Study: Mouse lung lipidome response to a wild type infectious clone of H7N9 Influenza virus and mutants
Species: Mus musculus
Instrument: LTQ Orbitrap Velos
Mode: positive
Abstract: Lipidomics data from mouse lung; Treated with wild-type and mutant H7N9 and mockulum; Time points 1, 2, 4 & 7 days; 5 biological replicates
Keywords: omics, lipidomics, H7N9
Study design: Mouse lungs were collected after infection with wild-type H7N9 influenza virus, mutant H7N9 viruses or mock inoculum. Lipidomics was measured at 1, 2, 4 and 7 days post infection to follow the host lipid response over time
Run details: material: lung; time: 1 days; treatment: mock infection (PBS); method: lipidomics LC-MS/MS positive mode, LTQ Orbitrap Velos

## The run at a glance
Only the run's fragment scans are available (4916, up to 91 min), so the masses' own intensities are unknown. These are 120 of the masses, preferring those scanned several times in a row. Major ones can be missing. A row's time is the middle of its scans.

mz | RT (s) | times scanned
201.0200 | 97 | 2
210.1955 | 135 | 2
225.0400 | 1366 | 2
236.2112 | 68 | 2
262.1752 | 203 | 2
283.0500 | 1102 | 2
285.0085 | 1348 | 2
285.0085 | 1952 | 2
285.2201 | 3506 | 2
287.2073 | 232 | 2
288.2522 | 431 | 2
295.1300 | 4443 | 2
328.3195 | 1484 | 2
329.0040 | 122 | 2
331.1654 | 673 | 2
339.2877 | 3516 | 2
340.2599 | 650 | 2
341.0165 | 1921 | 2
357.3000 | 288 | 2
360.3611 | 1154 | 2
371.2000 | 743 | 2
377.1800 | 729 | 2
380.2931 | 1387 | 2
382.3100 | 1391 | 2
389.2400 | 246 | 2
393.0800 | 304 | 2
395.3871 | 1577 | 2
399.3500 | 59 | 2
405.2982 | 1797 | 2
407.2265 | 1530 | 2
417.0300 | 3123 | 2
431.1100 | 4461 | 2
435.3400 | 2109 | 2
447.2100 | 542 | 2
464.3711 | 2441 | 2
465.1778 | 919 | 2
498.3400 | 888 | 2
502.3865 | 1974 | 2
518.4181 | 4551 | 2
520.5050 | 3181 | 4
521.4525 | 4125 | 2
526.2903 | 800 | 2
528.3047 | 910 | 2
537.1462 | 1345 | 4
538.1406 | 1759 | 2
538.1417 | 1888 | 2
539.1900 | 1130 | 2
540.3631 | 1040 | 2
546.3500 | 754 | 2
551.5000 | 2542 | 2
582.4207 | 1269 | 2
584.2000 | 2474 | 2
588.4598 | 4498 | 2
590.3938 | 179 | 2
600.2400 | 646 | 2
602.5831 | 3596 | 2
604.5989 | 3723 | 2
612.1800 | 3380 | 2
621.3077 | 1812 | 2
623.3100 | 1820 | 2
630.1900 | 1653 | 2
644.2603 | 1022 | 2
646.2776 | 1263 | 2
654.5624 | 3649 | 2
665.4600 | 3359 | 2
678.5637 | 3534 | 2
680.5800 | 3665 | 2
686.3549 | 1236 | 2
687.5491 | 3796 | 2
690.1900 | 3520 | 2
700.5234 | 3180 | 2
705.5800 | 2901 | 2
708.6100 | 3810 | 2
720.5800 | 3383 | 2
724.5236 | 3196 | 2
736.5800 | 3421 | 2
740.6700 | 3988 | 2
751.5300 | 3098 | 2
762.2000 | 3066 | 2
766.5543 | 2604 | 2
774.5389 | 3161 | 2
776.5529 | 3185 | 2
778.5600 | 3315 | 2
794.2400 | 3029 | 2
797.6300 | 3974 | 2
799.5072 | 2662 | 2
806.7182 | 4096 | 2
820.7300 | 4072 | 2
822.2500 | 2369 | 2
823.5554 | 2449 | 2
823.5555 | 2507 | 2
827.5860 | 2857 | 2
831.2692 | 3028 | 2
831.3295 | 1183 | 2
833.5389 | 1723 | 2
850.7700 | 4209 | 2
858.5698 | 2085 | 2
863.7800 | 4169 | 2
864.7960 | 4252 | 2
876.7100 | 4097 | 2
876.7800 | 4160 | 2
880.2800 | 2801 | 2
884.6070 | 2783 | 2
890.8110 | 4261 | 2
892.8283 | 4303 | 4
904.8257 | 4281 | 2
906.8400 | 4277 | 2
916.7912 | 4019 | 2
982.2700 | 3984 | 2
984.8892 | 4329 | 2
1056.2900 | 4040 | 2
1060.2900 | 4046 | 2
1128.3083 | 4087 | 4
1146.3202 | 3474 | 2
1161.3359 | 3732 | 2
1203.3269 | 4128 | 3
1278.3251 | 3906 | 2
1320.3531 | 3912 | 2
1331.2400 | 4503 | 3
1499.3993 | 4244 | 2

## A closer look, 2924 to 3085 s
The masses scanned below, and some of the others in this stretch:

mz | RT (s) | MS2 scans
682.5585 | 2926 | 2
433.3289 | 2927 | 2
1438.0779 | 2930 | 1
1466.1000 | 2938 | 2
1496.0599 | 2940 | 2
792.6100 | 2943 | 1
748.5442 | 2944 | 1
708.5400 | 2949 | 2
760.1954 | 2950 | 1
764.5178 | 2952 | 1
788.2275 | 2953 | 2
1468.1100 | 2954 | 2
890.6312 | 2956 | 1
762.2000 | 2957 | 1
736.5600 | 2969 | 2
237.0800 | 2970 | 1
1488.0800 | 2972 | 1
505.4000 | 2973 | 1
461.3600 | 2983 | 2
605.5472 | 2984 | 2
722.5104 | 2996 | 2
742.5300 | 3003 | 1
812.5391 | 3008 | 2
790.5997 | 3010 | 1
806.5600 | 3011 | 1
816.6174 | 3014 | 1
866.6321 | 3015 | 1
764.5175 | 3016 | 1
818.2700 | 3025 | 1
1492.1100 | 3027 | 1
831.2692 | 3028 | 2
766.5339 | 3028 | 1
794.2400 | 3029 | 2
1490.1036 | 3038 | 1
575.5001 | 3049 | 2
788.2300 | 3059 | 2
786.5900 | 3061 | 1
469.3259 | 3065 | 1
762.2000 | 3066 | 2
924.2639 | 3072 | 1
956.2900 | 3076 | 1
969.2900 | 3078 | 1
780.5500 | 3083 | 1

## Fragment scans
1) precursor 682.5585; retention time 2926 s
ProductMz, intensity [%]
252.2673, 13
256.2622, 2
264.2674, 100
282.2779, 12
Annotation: Fragment formulas: 264.2674 C18H34N+, 252.2673 C17H34N+. C40H76NO7+; most likely C40H77NO8 as [M+H-H2O]+. No structure assigned. Confidence 0.99.

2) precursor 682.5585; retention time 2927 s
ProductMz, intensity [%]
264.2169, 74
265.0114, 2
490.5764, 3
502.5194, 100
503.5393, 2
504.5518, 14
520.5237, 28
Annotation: Likely inorganic or metal-containing ion. Confidence 0.80.

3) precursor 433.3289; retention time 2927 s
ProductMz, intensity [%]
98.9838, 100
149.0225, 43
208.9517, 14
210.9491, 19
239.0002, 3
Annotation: Ion formula probably C27H45O4+. A better scan would help confirm this. Much of the strong signal is not assigned to this ion.

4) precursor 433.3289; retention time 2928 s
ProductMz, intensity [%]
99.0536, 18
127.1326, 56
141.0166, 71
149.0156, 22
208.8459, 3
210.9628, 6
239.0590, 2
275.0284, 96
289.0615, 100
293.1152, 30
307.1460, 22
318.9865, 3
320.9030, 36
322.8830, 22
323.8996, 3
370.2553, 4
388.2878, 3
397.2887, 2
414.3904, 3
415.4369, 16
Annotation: Ion formula probably C27H45O4+. A better scan would help confirm this. Much of the strong signal is not assigned to this ion.

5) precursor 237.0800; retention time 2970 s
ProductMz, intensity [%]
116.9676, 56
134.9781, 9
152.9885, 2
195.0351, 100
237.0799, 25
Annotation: Likely inorganic or metal-containing ion. Confidence 0.93.

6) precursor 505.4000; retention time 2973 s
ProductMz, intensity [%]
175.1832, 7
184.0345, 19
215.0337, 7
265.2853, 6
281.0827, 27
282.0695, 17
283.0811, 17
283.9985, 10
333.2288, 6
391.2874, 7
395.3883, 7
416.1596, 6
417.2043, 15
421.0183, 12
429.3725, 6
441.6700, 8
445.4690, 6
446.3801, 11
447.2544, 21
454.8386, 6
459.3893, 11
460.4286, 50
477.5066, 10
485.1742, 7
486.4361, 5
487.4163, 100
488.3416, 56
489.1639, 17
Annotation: Ion formula probably C30H53N2O4+. A better scan would help confirm this. Much of the strong signal is not assigned to this ion.

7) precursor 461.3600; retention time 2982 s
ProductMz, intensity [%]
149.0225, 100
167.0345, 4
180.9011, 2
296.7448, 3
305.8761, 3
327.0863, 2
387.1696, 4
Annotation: C29H49O4+; most likely C29H48O4 as [M+H]+. No structure assigned. Confidence 0.90. Class: Benzene and substituted derivatives.
Ranked candidates for C29H48O4 [M+H]+:
- 1-O-decyl 2-O-undecyl benzene-1,2-dicarboxylate, CCCCCCCCCCCOC(=O)c1ccccc1C(=O)OCCCCCCCCCC 0.16
- 2-henicosoxycarbonylbenzoic acid, CCCCCCCCCCCCCCCCCCCCCOC(=O)c1ccccc1C(=O)O 0.10
- 2-O-heptan-2-yl 1-O-tetradecyl benzene-1,2-dicarboxylate, CCCCCCCCCCCCCCOC(=O)c1ccccc1C(=O)OC(C)CCCCC 0.03
- something else 0.71

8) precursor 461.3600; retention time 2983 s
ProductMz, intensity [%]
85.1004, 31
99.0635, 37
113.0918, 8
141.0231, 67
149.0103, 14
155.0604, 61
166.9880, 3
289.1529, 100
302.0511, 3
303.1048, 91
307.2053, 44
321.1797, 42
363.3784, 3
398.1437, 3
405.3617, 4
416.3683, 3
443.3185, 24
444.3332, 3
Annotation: Composition C29H49O4+; not identified further. A better scan would help confirm this. Much of the strong signal is not assigned to this ion.

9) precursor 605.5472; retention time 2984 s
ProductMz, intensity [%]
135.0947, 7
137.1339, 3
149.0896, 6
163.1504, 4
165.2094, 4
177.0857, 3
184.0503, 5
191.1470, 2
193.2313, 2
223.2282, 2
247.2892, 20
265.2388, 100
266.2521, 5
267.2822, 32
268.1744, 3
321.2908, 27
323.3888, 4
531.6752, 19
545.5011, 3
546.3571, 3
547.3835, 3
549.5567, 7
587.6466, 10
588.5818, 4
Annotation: Composition C39H73O4+; not identified further. A better scan would help confirm this. Much of the strong signal is not assigned to this ion.

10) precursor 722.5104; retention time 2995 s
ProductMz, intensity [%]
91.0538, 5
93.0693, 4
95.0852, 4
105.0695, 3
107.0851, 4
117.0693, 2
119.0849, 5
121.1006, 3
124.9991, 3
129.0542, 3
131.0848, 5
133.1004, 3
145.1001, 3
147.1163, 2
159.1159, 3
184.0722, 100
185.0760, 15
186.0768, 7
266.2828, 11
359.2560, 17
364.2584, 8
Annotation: Composition C41H73NO7P+; not identified further. Confidence 1.00.

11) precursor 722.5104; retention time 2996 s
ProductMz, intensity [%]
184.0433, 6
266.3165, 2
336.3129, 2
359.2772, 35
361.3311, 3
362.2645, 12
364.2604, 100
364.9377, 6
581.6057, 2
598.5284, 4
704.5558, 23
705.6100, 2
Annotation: Ion formula probably C41H73NO7P+. Confidence 0.58.

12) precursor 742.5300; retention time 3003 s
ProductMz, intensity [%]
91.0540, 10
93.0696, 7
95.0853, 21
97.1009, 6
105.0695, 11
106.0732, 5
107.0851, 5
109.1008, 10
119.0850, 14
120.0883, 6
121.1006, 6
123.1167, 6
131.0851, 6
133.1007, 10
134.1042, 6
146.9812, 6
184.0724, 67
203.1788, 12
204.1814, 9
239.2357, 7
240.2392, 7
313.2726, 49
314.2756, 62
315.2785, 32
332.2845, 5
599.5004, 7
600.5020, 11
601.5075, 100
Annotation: Ion formula probably C39H78NNaO8P+. This spectrum alone may not be enough to confirm it. Confidence 0.65.

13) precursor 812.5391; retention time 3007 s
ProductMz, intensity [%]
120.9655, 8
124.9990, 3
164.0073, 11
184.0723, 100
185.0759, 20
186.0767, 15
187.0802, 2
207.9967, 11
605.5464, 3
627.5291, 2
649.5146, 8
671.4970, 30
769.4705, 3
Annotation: Peaks explained: 671.4970 C38H72O7P+, 184.0723 C5H15NO4P+. C44H79NO10P+; most likely C44H78NO10P as [M+H]+. No structure assigned. Confidence 0.98.

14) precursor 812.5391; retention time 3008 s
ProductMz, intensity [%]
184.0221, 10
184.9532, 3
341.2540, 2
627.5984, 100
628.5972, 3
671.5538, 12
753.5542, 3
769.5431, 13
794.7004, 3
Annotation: Composition C44H79NO10P+; not identified further. A better scan would help confirm this.

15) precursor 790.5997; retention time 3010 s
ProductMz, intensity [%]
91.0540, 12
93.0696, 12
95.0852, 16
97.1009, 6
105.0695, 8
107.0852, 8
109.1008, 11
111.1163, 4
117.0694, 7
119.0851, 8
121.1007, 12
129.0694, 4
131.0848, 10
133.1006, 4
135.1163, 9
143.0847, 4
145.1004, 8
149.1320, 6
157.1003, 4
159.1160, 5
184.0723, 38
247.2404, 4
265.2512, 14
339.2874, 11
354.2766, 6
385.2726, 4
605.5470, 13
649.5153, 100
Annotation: By mass alone: 121.1007 C9H13+, 109.1008 C8H13+, 95.0852 C7H11+, 93.0696 C7H9+, 91.0540 C7H7+.

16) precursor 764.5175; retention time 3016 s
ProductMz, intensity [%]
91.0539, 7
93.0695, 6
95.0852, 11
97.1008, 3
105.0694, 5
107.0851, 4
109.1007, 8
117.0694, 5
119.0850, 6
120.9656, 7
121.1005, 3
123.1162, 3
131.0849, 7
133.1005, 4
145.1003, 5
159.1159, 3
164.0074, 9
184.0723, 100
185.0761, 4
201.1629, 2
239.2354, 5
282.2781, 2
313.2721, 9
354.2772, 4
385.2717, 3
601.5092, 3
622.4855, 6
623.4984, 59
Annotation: Peaks explained: 313.2721 C19H37O3+, 184.0723 C5H15NO4P+, 131.0849 C10H11+, 109.1007 C8H13+, 95.0852 C7H11+, 91.0539 C7H7+. Composition C43H75NO8P+; not identified further. Confidence 0.99.

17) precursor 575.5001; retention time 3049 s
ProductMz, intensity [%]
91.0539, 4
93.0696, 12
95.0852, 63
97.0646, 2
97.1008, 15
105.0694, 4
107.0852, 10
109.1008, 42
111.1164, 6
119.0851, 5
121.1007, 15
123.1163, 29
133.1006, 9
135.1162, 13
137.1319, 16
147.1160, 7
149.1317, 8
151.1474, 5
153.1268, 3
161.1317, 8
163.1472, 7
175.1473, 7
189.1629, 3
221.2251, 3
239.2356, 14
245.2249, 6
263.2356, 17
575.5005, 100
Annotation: Fragment formulas: 263.2356 C18H31O+, 123.1163 C9H15+, 109.1008 C8H13+, 95.0852 C7H11+. Composition C37H67O4+; not identified further. Confidence 0.99.

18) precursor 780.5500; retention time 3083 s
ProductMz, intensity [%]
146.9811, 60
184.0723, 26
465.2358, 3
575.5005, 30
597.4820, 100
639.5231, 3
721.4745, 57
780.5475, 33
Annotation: Fragment formulas: 721.4745 C39H71NaO8P+, 146.9811 C2H5NaO4P+. C42H80NNaO8P+; most likely C42H80NO8P as [M+Na]+. No structure assigned. Confidence 0.96.

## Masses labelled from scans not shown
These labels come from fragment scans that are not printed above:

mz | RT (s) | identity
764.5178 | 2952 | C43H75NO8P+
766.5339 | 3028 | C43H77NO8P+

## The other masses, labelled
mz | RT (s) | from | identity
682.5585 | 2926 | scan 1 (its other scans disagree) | probably C40H77NO8 [M+H-H2O]+
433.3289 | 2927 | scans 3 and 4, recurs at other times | tentatively C27H45O4+ (the spectrum may be mixed) (perhaps background, or a peak's tail)
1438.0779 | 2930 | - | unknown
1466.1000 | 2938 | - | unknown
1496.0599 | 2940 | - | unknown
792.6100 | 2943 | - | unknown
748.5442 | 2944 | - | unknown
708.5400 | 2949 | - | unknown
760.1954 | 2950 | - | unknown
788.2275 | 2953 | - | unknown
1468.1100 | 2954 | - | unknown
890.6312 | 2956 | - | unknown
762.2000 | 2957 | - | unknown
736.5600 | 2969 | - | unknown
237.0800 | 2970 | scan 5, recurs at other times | probably an inorganic or metal-containing ion (perhaps background, or a peak's tail)
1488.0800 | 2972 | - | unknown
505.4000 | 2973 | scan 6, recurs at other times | tentatively C30H53N2O4+ (the spectrum may be mixed) (perhaps background, or a peak's tail)
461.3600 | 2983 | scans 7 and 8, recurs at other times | probably C29H48O4 [M+H]+ (perhaps background, or a peak's tail)
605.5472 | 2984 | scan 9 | probably C39H73O4+ (the spectrum may be mixed)
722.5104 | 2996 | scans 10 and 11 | C41H73NO7P+
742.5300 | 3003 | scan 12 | tentatively C39H78NNaO8P+
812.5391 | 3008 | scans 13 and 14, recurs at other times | probably C44H78NO10P [M+H]+ (perhaps background, or a peak's tail)
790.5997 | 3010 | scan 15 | unknown
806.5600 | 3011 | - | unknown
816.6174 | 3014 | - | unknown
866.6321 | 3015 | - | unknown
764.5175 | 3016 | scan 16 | C43H75NO8P+
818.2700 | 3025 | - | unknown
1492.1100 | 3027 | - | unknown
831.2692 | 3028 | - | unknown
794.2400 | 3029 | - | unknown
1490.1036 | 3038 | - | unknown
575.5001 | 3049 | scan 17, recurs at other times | C37H67O4+ (perhaps background, or a peak's tail)
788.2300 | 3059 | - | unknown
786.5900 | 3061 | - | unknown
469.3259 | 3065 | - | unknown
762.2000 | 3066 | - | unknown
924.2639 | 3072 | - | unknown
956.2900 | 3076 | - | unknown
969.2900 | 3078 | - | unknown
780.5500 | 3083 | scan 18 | probably C42H80NO8P [M+Na]+